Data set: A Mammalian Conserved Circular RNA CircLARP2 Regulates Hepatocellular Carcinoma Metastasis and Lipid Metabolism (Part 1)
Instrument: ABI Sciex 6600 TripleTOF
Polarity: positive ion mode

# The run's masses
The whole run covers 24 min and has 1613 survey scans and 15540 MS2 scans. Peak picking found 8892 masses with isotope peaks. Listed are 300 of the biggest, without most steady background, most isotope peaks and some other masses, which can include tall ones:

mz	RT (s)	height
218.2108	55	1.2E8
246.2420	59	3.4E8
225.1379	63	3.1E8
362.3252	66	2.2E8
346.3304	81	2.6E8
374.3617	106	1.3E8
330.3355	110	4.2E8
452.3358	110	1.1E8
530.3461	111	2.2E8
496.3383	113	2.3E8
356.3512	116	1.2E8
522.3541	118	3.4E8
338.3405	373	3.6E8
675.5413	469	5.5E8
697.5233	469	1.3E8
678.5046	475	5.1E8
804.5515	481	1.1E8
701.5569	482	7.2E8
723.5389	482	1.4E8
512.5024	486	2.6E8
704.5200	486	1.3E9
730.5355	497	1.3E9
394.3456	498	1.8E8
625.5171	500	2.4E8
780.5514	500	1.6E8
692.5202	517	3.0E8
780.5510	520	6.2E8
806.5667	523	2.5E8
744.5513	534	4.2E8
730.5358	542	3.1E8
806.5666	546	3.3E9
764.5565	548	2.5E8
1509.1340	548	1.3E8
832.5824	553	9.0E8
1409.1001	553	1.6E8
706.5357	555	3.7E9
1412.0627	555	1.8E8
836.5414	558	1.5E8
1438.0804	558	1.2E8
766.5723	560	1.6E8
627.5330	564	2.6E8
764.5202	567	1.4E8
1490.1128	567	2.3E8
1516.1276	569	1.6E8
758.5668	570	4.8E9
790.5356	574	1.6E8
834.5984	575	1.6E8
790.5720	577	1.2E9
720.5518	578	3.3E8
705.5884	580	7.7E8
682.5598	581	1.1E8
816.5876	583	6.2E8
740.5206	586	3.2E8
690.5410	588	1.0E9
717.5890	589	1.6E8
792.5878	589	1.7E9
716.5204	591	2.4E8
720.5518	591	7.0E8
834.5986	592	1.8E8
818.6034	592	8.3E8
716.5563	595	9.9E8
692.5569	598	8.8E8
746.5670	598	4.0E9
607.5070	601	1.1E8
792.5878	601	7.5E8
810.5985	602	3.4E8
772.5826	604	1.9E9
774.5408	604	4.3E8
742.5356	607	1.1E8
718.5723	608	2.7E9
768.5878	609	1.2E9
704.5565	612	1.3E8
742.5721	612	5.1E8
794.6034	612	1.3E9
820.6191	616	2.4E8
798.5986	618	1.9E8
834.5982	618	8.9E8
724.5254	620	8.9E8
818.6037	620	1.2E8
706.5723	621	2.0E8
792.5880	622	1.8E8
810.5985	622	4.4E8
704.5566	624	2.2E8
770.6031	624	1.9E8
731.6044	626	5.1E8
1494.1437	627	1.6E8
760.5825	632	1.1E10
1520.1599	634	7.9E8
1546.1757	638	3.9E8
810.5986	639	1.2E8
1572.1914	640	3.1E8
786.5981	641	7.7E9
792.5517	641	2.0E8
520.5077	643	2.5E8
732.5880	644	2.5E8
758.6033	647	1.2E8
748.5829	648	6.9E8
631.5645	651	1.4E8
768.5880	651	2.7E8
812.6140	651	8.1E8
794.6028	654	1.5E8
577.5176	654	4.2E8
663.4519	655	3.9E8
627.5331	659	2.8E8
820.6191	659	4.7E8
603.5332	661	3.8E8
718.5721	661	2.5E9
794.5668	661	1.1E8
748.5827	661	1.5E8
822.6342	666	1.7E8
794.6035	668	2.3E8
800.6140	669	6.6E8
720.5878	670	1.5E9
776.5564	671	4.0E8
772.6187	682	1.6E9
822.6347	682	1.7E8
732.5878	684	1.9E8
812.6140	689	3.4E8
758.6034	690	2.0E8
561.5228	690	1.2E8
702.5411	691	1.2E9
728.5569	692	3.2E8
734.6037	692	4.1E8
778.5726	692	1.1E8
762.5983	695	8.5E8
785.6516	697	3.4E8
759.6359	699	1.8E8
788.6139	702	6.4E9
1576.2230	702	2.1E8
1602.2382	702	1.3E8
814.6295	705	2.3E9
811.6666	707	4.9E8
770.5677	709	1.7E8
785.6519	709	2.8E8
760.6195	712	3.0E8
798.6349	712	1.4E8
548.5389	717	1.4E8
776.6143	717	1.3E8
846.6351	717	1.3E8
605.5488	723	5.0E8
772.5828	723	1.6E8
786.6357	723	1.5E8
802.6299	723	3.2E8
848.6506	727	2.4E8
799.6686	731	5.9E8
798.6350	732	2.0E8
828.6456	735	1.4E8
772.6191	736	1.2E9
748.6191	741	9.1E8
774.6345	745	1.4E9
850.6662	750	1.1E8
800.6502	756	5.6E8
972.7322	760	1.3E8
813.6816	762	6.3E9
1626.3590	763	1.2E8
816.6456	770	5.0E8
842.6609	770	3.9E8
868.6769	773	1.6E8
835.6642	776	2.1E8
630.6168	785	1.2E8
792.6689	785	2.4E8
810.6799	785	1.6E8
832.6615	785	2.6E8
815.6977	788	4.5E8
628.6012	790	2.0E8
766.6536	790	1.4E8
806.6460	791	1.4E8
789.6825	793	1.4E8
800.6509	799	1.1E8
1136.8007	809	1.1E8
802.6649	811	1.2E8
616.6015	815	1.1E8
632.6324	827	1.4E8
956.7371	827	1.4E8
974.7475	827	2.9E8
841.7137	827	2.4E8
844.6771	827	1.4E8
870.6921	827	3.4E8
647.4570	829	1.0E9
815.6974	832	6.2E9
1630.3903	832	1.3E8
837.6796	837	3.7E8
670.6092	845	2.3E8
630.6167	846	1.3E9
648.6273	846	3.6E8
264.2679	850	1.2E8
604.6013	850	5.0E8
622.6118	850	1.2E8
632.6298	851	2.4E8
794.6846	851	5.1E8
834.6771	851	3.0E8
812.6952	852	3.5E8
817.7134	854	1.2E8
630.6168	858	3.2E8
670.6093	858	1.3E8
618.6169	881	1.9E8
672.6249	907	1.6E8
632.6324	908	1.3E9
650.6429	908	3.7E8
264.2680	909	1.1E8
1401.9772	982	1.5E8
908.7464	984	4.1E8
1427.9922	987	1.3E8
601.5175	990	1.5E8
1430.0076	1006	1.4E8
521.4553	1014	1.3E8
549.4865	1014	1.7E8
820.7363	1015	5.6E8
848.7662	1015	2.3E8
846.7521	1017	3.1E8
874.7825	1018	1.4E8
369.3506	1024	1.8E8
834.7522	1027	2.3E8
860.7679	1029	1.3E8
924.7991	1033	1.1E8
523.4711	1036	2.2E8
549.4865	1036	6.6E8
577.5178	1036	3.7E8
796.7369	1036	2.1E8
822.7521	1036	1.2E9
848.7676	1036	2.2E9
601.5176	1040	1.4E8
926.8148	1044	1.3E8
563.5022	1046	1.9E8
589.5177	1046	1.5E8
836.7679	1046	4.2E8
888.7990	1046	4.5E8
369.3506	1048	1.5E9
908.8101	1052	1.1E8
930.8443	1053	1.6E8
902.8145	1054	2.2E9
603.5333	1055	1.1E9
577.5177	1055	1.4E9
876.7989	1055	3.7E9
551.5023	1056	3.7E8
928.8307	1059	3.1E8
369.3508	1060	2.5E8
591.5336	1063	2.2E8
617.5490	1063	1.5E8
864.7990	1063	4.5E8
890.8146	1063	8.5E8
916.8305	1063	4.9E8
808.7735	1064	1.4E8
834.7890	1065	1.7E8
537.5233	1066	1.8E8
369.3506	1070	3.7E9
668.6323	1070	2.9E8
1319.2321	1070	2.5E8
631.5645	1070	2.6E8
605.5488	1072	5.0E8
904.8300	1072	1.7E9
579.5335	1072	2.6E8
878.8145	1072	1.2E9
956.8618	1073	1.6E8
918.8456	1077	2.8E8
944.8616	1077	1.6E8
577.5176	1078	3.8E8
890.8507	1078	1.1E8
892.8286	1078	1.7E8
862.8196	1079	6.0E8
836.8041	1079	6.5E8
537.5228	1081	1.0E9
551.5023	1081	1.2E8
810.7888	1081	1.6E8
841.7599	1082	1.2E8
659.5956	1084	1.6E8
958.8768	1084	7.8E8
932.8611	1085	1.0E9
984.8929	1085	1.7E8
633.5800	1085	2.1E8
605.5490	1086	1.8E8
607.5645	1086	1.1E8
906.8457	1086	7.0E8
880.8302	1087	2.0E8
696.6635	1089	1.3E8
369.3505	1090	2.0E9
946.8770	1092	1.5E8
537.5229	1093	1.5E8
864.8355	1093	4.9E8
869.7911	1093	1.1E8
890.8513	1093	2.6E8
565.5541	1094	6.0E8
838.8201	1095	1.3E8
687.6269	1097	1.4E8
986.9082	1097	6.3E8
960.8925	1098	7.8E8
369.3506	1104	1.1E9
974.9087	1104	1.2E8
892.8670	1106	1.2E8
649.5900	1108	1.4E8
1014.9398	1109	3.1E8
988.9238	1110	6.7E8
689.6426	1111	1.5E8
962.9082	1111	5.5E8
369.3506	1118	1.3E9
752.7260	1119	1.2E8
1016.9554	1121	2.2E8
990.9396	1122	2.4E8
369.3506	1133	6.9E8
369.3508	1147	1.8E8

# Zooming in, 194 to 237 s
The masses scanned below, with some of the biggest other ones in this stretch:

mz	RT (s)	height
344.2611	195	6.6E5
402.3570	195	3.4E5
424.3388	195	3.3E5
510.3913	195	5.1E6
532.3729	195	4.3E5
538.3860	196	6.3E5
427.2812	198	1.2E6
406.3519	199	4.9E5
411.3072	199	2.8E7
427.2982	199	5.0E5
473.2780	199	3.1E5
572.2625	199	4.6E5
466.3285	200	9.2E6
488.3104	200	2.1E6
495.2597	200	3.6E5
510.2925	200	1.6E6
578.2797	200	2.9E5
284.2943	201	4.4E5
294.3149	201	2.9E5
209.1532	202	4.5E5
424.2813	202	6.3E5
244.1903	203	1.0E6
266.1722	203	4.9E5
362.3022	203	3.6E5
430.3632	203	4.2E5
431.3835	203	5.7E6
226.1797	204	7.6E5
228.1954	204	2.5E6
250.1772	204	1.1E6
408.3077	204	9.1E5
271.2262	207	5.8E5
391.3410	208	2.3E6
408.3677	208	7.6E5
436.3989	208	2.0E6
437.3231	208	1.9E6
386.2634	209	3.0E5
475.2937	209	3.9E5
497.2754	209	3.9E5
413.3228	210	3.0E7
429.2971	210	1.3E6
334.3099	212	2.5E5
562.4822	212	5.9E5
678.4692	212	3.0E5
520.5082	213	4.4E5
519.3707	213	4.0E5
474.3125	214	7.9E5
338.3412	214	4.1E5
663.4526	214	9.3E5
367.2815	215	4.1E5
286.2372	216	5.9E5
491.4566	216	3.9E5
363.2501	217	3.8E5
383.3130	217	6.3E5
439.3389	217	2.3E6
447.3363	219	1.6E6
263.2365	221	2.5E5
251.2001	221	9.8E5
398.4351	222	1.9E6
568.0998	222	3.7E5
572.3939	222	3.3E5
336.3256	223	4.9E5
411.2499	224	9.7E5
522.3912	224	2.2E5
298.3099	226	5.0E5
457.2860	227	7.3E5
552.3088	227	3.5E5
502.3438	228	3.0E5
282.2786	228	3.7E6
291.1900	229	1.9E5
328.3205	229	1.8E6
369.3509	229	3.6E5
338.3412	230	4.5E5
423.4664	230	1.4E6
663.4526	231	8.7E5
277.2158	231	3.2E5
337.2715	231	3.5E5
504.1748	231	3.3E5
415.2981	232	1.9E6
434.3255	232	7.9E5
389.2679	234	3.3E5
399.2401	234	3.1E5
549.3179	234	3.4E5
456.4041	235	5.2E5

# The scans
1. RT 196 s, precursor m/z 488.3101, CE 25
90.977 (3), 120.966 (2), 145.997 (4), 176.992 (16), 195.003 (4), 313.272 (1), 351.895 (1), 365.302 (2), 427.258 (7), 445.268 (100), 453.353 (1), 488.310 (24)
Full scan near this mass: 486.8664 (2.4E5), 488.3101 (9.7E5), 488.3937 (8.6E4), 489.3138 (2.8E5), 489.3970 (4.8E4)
Probably LPE O-18:1, C23H48NO6P, as [M+Na]+. Estimated probability 0.72.
Peaks:
  176.992 C3H7NaO5P+
  427.258 C21H41NaO5P+ loss of C2H7NO
  445.268 C21H43NaO6P+ loss of C2H5N
  488.310 precursor

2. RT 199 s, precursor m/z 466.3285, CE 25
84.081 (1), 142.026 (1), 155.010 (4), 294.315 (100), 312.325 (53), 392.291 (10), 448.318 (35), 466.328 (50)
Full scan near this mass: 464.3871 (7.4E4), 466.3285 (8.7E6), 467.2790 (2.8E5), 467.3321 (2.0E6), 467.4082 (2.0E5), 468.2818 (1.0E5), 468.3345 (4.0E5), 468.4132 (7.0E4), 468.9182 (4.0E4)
Comes out with scan 1, and the two masses fit one molecule, C23H48NO6P, as [M+Na]+ there and [M+H]+ here. So this ion is probably C23H49NO6P+.
Peaks:
  294.315 C20H40N+
  312.325 C20H42NO+
  448.318 C23H47NO5P+ loss of H2O
  466.328 precursor

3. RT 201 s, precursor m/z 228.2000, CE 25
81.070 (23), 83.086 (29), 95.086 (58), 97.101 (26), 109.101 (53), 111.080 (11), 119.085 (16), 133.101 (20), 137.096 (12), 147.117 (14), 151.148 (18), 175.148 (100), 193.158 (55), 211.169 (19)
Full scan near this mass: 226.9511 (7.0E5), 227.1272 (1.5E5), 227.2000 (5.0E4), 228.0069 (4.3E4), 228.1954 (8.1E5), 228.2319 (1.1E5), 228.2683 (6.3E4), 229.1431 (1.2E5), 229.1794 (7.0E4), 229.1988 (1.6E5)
No confident formula. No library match.

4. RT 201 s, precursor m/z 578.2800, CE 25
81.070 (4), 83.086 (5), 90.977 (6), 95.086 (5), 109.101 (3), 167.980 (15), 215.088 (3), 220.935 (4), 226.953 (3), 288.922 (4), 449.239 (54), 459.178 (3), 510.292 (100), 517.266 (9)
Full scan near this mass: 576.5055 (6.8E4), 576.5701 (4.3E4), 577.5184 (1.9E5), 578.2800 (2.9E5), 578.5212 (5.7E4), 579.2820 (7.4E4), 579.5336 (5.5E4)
Precursor loses C5H7NO3 to 449.239. Small ions: 95.086 C7H11+. No confident formula. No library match.

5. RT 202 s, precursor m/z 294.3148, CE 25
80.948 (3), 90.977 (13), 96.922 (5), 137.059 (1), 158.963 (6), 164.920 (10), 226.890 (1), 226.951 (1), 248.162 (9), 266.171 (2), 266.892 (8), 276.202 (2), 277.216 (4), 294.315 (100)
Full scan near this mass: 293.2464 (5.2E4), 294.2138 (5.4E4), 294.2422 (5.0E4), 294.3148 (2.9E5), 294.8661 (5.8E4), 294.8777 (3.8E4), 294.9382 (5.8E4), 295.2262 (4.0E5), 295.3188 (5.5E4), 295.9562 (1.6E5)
No confident formula. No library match.

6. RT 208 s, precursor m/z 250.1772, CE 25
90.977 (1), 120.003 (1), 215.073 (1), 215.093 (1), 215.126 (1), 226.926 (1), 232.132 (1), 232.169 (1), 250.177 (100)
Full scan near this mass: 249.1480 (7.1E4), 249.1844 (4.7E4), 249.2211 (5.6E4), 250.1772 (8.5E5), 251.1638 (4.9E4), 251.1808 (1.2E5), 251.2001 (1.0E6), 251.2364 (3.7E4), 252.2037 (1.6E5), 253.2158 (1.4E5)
The ion is C13H25NNaO2+. Another ion of the same compound would help confirm this.

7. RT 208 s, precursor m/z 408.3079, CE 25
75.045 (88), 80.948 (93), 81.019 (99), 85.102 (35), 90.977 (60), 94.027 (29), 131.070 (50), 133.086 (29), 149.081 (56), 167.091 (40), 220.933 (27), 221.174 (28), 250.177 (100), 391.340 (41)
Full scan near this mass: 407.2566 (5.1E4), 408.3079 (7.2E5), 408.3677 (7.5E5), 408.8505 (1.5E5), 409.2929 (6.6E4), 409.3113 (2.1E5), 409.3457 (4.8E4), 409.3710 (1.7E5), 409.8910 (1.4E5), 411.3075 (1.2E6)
Small ions: 133.086 C6H13O3+, 131.070 C6H11O3+, 85.102 C6H13+, 75.045 C3H7O2+. Often a marker: 133.086 (polyethylene glycol unit); isomers are possible. No confident formula. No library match. The spectrum may be mixed.

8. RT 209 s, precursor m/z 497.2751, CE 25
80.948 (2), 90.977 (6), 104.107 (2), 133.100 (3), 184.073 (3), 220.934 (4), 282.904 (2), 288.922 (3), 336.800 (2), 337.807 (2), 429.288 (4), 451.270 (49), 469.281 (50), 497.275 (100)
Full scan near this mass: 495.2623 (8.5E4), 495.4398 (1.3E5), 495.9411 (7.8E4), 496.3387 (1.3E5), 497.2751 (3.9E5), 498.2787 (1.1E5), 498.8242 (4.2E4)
Precursor loses CO to 469.281, CH2O2 to 451.270. Candidate ion formulas, none certain: C27H37N4O5+, score 0.22. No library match.

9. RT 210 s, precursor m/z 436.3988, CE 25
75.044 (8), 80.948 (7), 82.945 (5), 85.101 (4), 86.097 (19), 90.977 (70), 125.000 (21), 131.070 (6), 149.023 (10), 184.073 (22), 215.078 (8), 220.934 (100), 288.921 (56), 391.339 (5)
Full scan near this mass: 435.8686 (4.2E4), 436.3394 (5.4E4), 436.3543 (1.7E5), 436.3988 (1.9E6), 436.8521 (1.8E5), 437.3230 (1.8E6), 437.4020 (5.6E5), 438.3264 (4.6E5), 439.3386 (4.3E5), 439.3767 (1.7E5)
Small ions: 149.023 C8H5O3+, 131.070 C6H11O3+, 86.097 C5H12N+, 75.044 C3H7O2+. No confident formula. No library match.

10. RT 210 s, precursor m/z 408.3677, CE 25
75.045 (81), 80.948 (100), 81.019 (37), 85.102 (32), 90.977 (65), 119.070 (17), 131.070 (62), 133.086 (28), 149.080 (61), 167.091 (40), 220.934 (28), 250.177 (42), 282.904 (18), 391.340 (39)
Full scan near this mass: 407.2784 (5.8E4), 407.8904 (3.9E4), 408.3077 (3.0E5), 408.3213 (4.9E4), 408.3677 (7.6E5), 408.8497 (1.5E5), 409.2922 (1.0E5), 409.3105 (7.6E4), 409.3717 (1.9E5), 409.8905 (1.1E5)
C22H50NO5+; most likely C22H46O5 as [M+NH4]+. No structure assigned. This scan alone may not settle the call. Estimated probability 0.72.
Ranked candidates for C22H46O5 [M+NH4]+:
  2-[2-[2-(2-tetradecoxyethoxy)ethoxy]ethoxy]ethanol, CCCCCCCCCCCCCCOCCOCCOCCOCCO (0.29)
  not listed (0.71)
Peaks:
  75.045 C3H7O2+
  85.102 C6H13+
  119.070 C5H11O3+
  131.070 C6H11O3+
  149.080 C6H13O4+
  167.091 C6H15O5+

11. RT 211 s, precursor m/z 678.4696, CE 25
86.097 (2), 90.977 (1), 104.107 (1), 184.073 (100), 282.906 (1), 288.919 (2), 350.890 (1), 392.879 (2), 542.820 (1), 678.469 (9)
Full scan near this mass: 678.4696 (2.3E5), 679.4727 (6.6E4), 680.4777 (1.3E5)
Best ion formula, uncertain: C35H69NO9P+. Estimated probability 0.85. Class: Glycerophospholipids.
Peaks:
  184.073 C5H15NO4P+
  678.469 precursor

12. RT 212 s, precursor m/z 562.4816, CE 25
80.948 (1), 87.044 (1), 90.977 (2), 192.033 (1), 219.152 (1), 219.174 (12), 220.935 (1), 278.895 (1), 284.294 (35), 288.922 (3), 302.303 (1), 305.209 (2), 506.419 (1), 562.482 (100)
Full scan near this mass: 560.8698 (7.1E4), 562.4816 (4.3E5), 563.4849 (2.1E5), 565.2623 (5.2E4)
Candidate ion formulas, none certain: C35H64NO4+, score 0.85. Assuming C35H64NO4+: assigned product ions: 284.294 C18H38NO+, 219.174 C15H23O+, 87.044 C4H7O2+. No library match.

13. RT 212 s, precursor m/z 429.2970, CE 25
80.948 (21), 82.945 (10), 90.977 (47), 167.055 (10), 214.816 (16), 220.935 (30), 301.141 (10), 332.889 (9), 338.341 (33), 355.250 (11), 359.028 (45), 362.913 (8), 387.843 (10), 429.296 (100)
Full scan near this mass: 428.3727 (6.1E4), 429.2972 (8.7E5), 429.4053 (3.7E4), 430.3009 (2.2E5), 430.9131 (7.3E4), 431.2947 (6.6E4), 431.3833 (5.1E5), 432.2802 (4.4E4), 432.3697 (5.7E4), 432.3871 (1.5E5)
Comes out with scan 10, and together they fit one molecule, C22H46O5, as [M+NH4]+ there and [M+K]+ here. So this ion is probably C22H46KO5+.

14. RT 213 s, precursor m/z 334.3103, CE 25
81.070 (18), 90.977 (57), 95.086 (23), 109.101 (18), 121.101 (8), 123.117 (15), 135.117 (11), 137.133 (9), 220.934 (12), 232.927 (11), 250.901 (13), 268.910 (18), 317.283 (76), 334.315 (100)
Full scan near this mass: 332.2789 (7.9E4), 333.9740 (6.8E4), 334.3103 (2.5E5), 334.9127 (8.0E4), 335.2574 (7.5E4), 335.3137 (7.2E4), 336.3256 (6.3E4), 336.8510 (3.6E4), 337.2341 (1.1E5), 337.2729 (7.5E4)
Small ions: 137.133 C10H17+, 135.117 C10H15+, 123.117 C9H15+, 121.101 C9H13+, 109.101 C8H13+, 95.086 C7H11+, 81.070 C6H9+. No confident formula. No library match.

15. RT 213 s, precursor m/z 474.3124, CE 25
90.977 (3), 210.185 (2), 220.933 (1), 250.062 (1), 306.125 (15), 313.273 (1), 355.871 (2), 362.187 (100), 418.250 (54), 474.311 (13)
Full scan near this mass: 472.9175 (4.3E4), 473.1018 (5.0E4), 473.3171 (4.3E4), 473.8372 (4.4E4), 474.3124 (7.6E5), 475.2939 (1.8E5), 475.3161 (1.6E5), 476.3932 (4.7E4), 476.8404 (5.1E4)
Best ion formula, uncertain: C28H45NO3P+. Estimated probability 0.72. Class: Benzene and substituted derivatives.
Ranked candidates for C28H44NO3P [M+H]+:
  CC(C)(C)c1ccc(OP(N)(=O)Oc2ccc(C(C)(C)C)cc2C(C)(C)C)c(C(C)(C)C)c1 (in silico) (0.18)
  not listed (0.82)
Peaks:
  306.125 C16H21NO3P+
  362.187 C20H29NO3P+
  418.250 C24H37NO3P+ loss of C4H8
  474.311 precursor

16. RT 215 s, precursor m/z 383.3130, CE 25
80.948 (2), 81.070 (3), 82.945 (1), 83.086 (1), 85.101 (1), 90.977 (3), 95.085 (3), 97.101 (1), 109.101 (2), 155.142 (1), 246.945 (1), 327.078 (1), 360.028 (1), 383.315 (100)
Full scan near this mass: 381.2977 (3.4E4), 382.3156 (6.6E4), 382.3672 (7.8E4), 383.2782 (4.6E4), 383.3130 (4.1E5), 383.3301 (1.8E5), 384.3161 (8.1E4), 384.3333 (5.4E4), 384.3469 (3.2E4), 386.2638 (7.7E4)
Small ions: 109.101 C8H13+, 97.101 C7H13+, 95.085 C7H11+, 85.101 C6H13+, 83.086 C6H11+, 81.070 C6H9+. No confident formula. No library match.

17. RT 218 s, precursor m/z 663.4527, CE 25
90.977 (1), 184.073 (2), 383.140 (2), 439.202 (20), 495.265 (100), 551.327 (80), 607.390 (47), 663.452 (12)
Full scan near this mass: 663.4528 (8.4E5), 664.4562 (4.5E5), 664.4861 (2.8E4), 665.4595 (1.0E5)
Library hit: Tris(2,4-di-tert-butylphenyl)phosphate; C42H63O4P; [M+H]+; c1cc(OP(=O)(Oc2ccc(C(C)(C)C)cc2C(C)(C)C)Oc2ccc(C(C)(C)C)cc2C(C)(C)C)c(C(C)(C)C)cc1C(C)(C)C.
Peaks:
  383.140 C22H24O4P+
  439.202 C26H32O4P+
  495.265 C30H40O4P+
  551.327 C34H48O4P+
  607.390 C38H56O4P+ loss of C4H8
  663.452 precursor

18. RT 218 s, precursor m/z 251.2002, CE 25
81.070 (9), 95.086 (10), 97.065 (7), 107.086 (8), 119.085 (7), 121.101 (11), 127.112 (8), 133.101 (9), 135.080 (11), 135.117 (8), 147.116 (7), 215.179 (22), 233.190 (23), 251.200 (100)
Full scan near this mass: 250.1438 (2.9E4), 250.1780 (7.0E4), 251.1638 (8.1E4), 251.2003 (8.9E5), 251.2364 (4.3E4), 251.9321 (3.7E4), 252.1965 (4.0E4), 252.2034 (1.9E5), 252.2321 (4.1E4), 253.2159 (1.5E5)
The ion is C16H27O2+. Estimated probability 1.00.
Peaks:
  81.070 C6H9+
  95.086 C7H11+
  97.065 C6H9O+
  107.086 C8H11+
  119.085 C9H11+
  121.101 C9H13+
  127.112 C8H15O+
  133.101 C10H13+
  135.080 C9H11O+
  135.117 C10H15+
  147.116 C11H15+
  215.179 C16H23+ loss of 2 H2O
  233.190 C16H25O+ loss of H2O
  251.200 precursor

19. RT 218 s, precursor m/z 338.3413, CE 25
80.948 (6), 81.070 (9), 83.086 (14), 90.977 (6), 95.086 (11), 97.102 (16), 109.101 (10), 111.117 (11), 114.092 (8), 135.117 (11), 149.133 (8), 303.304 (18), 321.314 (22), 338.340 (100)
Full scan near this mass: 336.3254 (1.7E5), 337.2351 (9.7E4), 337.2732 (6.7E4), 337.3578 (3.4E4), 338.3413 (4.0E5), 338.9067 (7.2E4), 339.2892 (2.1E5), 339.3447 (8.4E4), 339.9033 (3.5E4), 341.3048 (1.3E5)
C22H44NO+; most likely C22H43NO as [M+H]+. No structure assigned. Estimated probability 0.96. Class: Fatty Acyls.
Peaks:
  81.070 C6H9+
  83.086 C6H11+
  95.086 C7H11+
  97.102 C7H13+
  109.101 C8H13+
  111.117 C8H15+
  114.092 C6H12NO+
  135.117 C10H15+
  149.133 C11H17+
  303.304 C22H39+ loss of H2O + NH3
  321.314 C22H41O+ loss of NH3
  338.340 precursor

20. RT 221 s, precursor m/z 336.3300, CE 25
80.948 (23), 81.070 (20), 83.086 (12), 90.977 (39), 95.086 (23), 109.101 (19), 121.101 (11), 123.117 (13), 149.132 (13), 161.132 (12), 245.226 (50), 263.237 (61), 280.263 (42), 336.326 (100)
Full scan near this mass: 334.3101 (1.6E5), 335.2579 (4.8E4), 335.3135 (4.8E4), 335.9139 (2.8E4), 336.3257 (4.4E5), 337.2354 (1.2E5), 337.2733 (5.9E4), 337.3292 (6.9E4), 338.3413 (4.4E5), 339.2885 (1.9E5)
Small ions: 123.117 C9H15+, 121.101 C9H13+, 109.101 C8H13+, 95.086 C7H11+, 83.086 C6H11+, 81.070 C6H9+. No confident formula. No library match.

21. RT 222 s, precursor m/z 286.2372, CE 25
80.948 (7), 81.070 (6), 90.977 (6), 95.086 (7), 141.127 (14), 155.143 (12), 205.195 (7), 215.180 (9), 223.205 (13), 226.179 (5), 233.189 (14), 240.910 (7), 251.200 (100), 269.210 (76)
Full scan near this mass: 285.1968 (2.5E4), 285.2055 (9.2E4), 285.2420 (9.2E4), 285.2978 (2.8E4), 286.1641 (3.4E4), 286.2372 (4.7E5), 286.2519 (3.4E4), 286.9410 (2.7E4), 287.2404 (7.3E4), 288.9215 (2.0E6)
C16H32NO3+; most likely C16H28O3 as [M+NH4]+. No structure assigned. Estimated probability 0.84.
Peaks:
  81.070 C6H9+
  95.086 C7H11+
  141.127 C9H17O+
  155.143 C10H19O+
  205.195 C15H25+
  215.180 C16H23+
  233.189 C16H25O+ loss of 2 H2O + NH3
  251.200 C16H27O2+ loss of H2O + NH3
  269.210 C16H29O3+ loss of NH3

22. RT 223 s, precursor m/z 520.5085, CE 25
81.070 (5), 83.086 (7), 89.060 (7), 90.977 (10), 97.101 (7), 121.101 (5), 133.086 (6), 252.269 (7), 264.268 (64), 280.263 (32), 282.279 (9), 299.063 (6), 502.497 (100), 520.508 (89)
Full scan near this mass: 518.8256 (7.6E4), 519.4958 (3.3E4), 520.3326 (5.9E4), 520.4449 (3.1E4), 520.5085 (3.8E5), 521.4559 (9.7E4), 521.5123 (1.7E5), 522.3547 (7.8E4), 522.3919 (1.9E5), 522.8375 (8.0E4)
Level 3: Cer 18:1;O2/16:0 | C34H67NO3 | [M+H-H2O]+. Double-bond positions are not determined.
Peaks:
  81.070 C6H9+
  83.086 C6H11+
  97.101 C7H13+
  121.101 C9H13+
  252.269 C17H34N+
  264.268 C18H34N+
  280.263 C18H34NO+
  282.279 C18H36NO+
  502.497 C34H64NO+ loss of H2O
  520.508 precursor

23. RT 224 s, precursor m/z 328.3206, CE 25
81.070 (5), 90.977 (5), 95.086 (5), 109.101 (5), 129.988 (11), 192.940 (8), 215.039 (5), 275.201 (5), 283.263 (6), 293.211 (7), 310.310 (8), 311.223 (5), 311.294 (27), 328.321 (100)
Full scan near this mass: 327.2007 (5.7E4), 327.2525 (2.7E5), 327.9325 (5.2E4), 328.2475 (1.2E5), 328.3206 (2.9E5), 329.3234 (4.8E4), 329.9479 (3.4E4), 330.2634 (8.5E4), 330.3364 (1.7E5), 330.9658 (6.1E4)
The ion is C20H42NO2+. Estimated probability 0.94.
Peaks:
  81.070 C6H9+
  95.086 C7H11+
  109.101 C8H13+
  283.263 C18H35O2+ loss of C2H7N
  310.310 C20H40NO+ loss of H2O
  311.294 C20H39O2+ loss of NH3
  328.321 precursor

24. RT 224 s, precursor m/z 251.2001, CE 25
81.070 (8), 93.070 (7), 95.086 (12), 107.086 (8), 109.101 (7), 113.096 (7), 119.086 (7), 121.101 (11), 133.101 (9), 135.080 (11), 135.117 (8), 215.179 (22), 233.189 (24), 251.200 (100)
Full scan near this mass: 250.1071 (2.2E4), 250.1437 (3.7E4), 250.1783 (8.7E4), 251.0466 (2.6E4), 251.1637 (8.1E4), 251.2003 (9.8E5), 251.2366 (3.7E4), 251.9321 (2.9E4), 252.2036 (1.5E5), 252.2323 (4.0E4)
The ion is C16H27O2+. Estimated probability 1.00.
Peaks:
  81.070 C6H9+
  93.070 C7H9+
  95.086 C7H11+
  107.086 C8H11+
  109.101 C8H13+
  113.096 C7H13O+
  119.086 C9H11+
  121.101 C9H13+
  133.101 C10H13+
  135.080 C9H11O+
  135.117 C10H15+
  215.179 C16H23+ loss of 2 H2O
  233.189 C16H25O+ loss of H2O
  251.200 precursor

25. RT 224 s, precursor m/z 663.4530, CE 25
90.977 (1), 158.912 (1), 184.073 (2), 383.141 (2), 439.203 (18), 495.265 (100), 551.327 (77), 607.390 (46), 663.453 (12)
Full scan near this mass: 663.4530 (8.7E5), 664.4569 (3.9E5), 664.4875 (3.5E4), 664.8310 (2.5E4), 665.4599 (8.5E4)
Level 2: Tris(2,4-di-tert-butylphenyl)phosphate | C42H63O4P | [M+H]+ | CC(C)(C)c1ccc(OP(=O)(Oc2ccc(C(C)(C)C)cc2C(C)(C)C)Oc2ccc(C(C)(C)C)cc2C(C)(C)C)c(C(C)(C)C)c1 Regioisomers cannot be ruled out by MS2.
Peaks:
  383.141 C22H24O4P+
  439.203 C26H32O4P+
  495.265 C30H40O4P+
  551.327 C34H48O4P+
  607.390 C38H56O4P+ loss of C4H8
  663.453 precursor

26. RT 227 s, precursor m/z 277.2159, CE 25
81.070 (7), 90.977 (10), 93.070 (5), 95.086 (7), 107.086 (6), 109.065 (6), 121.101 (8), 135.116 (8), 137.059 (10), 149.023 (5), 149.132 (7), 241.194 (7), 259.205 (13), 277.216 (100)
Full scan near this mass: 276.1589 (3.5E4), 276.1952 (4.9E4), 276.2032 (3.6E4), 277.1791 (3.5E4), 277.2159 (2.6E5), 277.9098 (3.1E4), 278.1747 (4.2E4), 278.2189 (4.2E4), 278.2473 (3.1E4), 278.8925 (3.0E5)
The ion is C18H29O2+. Estimated probability 1.00.
Peaks:
  81.070 C6H9+
  93.070 C7H9+
  95.086 C7H11+
  107.086 C8H11+
  109.065 C7H9O+
  121.101 C9H13+
  135.116 C10H15+
  137.059 C8H9O2+
  149.132 C11H17+
  259.205 C18H27O+ loss of H2O
  277.216 precursor

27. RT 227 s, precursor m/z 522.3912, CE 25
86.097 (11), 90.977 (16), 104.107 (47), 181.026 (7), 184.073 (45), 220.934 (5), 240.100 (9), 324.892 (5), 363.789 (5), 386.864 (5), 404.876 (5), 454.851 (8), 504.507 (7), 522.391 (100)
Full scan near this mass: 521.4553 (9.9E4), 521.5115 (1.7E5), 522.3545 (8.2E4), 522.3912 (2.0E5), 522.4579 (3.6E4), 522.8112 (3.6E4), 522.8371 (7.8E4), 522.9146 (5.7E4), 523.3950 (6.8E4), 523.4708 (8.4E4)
Probably LPC O-19:1, C27H56NO6P, as [M+H]+. Estimated probability 0.74. The spectrum may be mixed.
Peaks:
  86.097 C5H12N+
  104.107 C5H14NO+
  181.026 C5H10O5P+
  184.073 C5H15NO4P+
  240.100 C8H19NO5P+
  522.391 precursor

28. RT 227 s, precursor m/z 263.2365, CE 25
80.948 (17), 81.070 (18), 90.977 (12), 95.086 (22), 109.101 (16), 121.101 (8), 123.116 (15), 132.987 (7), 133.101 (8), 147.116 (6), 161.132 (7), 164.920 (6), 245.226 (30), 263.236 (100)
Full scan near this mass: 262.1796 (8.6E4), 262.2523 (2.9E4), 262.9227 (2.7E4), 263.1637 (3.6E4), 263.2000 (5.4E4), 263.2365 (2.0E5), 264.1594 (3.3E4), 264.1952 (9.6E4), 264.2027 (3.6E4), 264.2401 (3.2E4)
The ion is C18H31O+. Estimated probability 1.00.
Peaks:
  81.070 C6H9+
  95.086 C7H11+
  109.101 C8H13+
  121.101 C9H13+
  123.116 C9H15+
  133.101 C10H13+
  147.116 C11H15+
  161.132 C12H17+
  245.226 C18H29+ loss of H2O
  263.236 precursor

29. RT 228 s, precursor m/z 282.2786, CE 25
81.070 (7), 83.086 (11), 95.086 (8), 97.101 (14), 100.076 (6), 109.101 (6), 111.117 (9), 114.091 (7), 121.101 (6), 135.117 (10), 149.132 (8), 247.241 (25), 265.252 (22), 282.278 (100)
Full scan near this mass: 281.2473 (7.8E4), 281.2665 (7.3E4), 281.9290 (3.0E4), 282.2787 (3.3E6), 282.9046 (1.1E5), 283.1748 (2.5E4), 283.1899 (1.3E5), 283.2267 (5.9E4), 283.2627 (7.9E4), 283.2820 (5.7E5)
The ion is C18H36NO+. Estimated probability 1.00. Class: Fatty Acyls. Possibly formed in the source.
Peaks:
  81.070 C6H9+
  83.086 C6H11+
  95.086 C7H11+
  97.101 C7H13+
  100.076 C5H10NO+
  109.101 C8H13+
  111.117 C8H15+
  114.091 C6H12NO+
  121.101 C9H13+
  135.117 C10H15+
  149.132 C11H17+
  247.241 C18H31+ loss of H2O + NH3
  265.252 C18H33O+ loss of NH3
  282.278 precursor

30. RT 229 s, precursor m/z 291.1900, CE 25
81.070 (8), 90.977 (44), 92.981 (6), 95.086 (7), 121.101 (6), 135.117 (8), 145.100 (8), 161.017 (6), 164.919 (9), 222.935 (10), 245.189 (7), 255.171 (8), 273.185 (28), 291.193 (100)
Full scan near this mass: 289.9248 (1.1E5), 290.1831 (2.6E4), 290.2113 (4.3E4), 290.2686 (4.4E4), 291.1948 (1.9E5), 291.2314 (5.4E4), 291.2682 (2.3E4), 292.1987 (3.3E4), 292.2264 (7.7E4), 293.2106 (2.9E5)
Small ions: 135.117 C10H15+, 95.086 C7H11+, 81.070 C6H9+. No confident formula. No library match.

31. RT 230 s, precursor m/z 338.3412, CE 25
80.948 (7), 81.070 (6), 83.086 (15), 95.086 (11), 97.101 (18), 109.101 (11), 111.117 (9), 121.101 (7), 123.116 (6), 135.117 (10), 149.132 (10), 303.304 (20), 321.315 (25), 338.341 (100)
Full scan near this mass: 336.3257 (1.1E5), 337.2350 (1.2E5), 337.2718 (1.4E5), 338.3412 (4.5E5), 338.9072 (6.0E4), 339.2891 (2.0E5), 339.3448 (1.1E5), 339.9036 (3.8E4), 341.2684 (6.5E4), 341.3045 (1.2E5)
C22H44NO+; most likely C22H43NO as [M+H]+. No structure assigned. Estimated probability 0.97.
Peaks:
  81.070 C6H9+
  83.086 C6H11+
  95.086 C7H11+
  97.101 C7H13+
  109.101 C8H13+
  111.117 C8H15+
  121.101 C9H13+
  123.116 C9H15+
  135.117 C10H15+
  149.132 C11H17+
  303.304 C22H39+ loss of H2O + NH3
  321.315 C22H41O+ loss of NH3
  338.341 precursor

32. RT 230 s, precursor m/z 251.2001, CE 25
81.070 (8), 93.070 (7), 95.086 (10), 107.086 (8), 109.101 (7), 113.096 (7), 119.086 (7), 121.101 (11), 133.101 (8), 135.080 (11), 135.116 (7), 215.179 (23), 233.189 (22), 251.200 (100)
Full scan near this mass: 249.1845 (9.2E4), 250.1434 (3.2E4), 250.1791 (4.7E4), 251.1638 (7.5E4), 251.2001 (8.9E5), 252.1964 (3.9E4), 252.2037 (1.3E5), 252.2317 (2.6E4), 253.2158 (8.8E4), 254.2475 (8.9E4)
The ion is C16H27O2+. Estimated probability 1.00.
Peaks:
  81.070 C6H9+
  93.070 C7H9+
  95.086 C7H11+
  107.086 C8H11+
  109.101 C8H13+
  113.096 C7H13O+
  119.086 C9H11+
  121.101 C9H13+
  133.101 C10H13+
  135.080 C9H11O+
  135.116 C10H15+
  215.179 C16H23+ loss of 2 H2O
  233.189 C16H25O+ loss of H2O
  251.200 precursor

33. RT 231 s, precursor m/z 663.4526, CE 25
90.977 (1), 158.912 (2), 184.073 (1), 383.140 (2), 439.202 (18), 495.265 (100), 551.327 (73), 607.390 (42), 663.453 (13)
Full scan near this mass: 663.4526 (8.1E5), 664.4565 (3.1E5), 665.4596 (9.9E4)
C42H63O4P, seen as [M+H]+. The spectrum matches Tris(2,4-di-tert-butylphenyl)phosphate, O(c1ccc(C(C)(C)C)cc1C(C)(C)C)P(=O)(Oc1ccc(C(C)(C)C)cc1C(C)(C)C)Oc1ccc(C(C)(C)C)cc1C(C)(C)C (MSI level 2).
Peaks:
  383.140 C22H24O4P+
  439.202 C26H32O4P+
  495.265 C30H40O4P+
  551.327 C34H48O4P+
  607.390 C38H56O4P+ loss of C4H8
  663.453 precursor

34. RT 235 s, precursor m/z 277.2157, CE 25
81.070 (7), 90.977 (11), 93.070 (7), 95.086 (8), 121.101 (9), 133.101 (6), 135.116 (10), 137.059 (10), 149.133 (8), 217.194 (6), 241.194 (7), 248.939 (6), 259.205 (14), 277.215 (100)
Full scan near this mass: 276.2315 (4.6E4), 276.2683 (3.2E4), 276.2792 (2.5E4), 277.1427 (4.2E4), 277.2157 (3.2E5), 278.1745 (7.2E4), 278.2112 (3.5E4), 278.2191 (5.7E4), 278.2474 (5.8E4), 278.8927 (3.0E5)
The ion is C18H29O2+. Estimated probability 1.00.
Peaks:
  81.070 C6H9+
  93.070 C7H9+
  95.086 C7H11+
  121.101 C9H13+
  133.101 C10H13+
  135.116 C10H15+
  137.059 C8H9O2+
  149.133 C11H17+
  241.194 C18H25+ loss of 2 H2O
  259.205 C18H27O+ loss of H2O
  277.215 precursor

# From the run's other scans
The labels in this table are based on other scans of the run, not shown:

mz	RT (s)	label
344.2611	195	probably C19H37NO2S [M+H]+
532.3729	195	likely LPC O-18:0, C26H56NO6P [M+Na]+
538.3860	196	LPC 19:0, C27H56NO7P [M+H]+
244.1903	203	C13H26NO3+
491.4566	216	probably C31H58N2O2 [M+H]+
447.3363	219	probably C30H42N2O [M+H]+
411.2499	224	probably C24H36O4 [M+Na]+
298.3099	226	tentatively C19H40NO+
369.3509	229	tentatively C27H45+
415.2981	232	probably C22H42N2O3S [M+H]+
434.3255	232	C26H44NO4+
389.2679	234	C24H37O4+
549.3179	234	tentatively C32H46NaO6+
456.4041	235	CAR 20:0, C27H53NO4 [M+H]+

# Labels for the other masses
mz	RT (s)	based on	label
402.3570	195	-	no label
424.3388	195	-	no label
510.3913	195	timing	probably [M+H]+ of the molecule that gives 532.3729 (likely LPC O-18:0)
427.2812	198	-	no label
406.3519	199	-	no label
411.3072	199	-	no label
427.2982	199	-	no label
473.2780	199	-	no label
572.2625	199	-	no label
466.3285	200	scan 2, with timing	probably [M+H]+ of the molecule that gives 488.3104 (likely LPE O-18:1)
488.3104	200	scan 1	likely LPE O-18:1, C23H48NO6P [M+Na]+
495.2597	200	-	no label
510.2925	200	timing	probably [M+2Na-H]+ of the molecule that gives 488.3104 (likely LPE O-18:1)
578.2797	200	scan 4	no label
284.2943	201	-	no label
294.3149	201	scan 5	no label
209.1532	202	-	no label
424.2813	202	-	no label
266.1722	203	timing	probably [M+Na]+ of the molecule that gives 244.1903 (C13H25NO3)
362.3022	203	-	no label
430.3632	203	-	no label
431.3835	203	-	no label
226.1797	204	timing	probably [M+H-H2O]+ of the molecule that gives 244.1903 (C13H25NO3)
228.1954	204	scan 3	no label
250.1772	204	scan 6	probably C13H25NNaO2+
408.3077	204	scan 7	no label
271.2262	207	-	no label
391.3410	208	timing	probably [M+H]+ of the molecule that gives 408.3677 (C22H46O5)
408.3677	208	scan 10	probably C22H46O5 [M+NH4]+
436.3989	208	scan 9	no label
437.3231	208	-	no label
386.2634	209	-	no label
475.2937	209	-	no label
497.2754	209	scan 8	no label
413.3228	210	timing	probably [M+Na]+ of the molecule that gives 408.3677 (C22H46O5)
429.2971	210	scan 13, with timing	probably [M+K]+ of the molecule that gives 408.3677 (C22H46O5)
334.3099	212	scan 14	no label
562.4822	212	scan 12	no label
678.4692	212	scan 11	tentatively C35H69NO9P+
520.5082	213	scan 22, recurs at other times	Cer 18:1;O2/16:0, C34H67NO3 [M+H-H2O]+ (perhaps background, or a peak's tail)
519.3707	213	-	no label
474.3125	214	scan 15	tentatively C28H45NO3P+
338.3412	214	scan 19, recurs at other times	probably C22H43NO [M+H]+ (perhaps background, or a peak's tail)
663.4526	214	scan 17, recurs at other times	putatively Tris(2,4-di-tert-butylphenyl)phosphate, C42H63O4P [M+H]+, usually a lab contaminant (perhaps background, or a peak's tail)
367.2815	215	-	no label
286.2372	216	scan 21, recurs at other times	probably C16H28O3 [M+NH4]+ (perhaps background, or a peak's tail)
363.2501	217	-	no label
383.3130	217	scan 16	no label
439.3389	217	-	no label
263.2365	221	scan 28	C18H31O+
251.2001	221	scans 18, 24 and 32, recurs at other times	C16H27O2+ (perhaps background, or a peak's tail)
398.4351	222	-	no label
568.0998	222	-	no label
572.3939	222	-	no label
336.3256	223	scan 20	no label
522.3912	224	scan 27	likely LPC O-19:1, C27H56NO6P [M+H]+ (the spectrum may be mixed)
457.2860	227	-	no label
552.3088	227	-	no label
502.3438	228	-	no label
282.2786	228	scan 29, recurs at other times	C18H36NO+ (perhaps background, or a peak's tail)
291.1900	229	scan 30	no label
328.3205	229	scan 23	C20H42NO2+
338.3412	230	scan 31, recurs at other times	probably C22H43NO [M+H]+ (perhaps background, or a peak's tail)
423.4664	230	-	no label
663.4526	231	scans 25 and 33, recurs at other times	putatively Tris(2,4-di-tert-butylphenyl)phosphate, C42H63O4P [M+H]+, usually a lab contaminant (perhaps background, or a peak's tail)
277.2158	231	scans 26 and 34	C18H29O2+
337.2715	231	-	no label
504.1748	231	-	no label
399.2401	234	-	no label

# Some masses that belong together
- At 195 s, 2 masses probably come from one molecule, likely LPC O-18:0 (C26H56NO6P): 532.3729 [M+Na]+ and 510.3913 [M+H]+.
- At 200 s, 3 masses probably come from one molecule, likely LPE O-18:1 (C23H48NO6P): 488.3104 [M+Na]+, 466.3285 [M+H]+ and 510.2925 [M+2Na-H]+.
- At 203 s, 3 masses probably come from one molecule, C13H25NO3: 244.1903 [M+H]+, 266.1722 [M+Na]+ and 226.1797 [M+H-H2O]+.
- At 208 s, 4 masses probably come from one molecule, C22H46O5: 408.3677 [M+NH4]+, 391.3410 [M+H]+, 413.3228 [M+Na]+ and 429.2971 [M+K]+.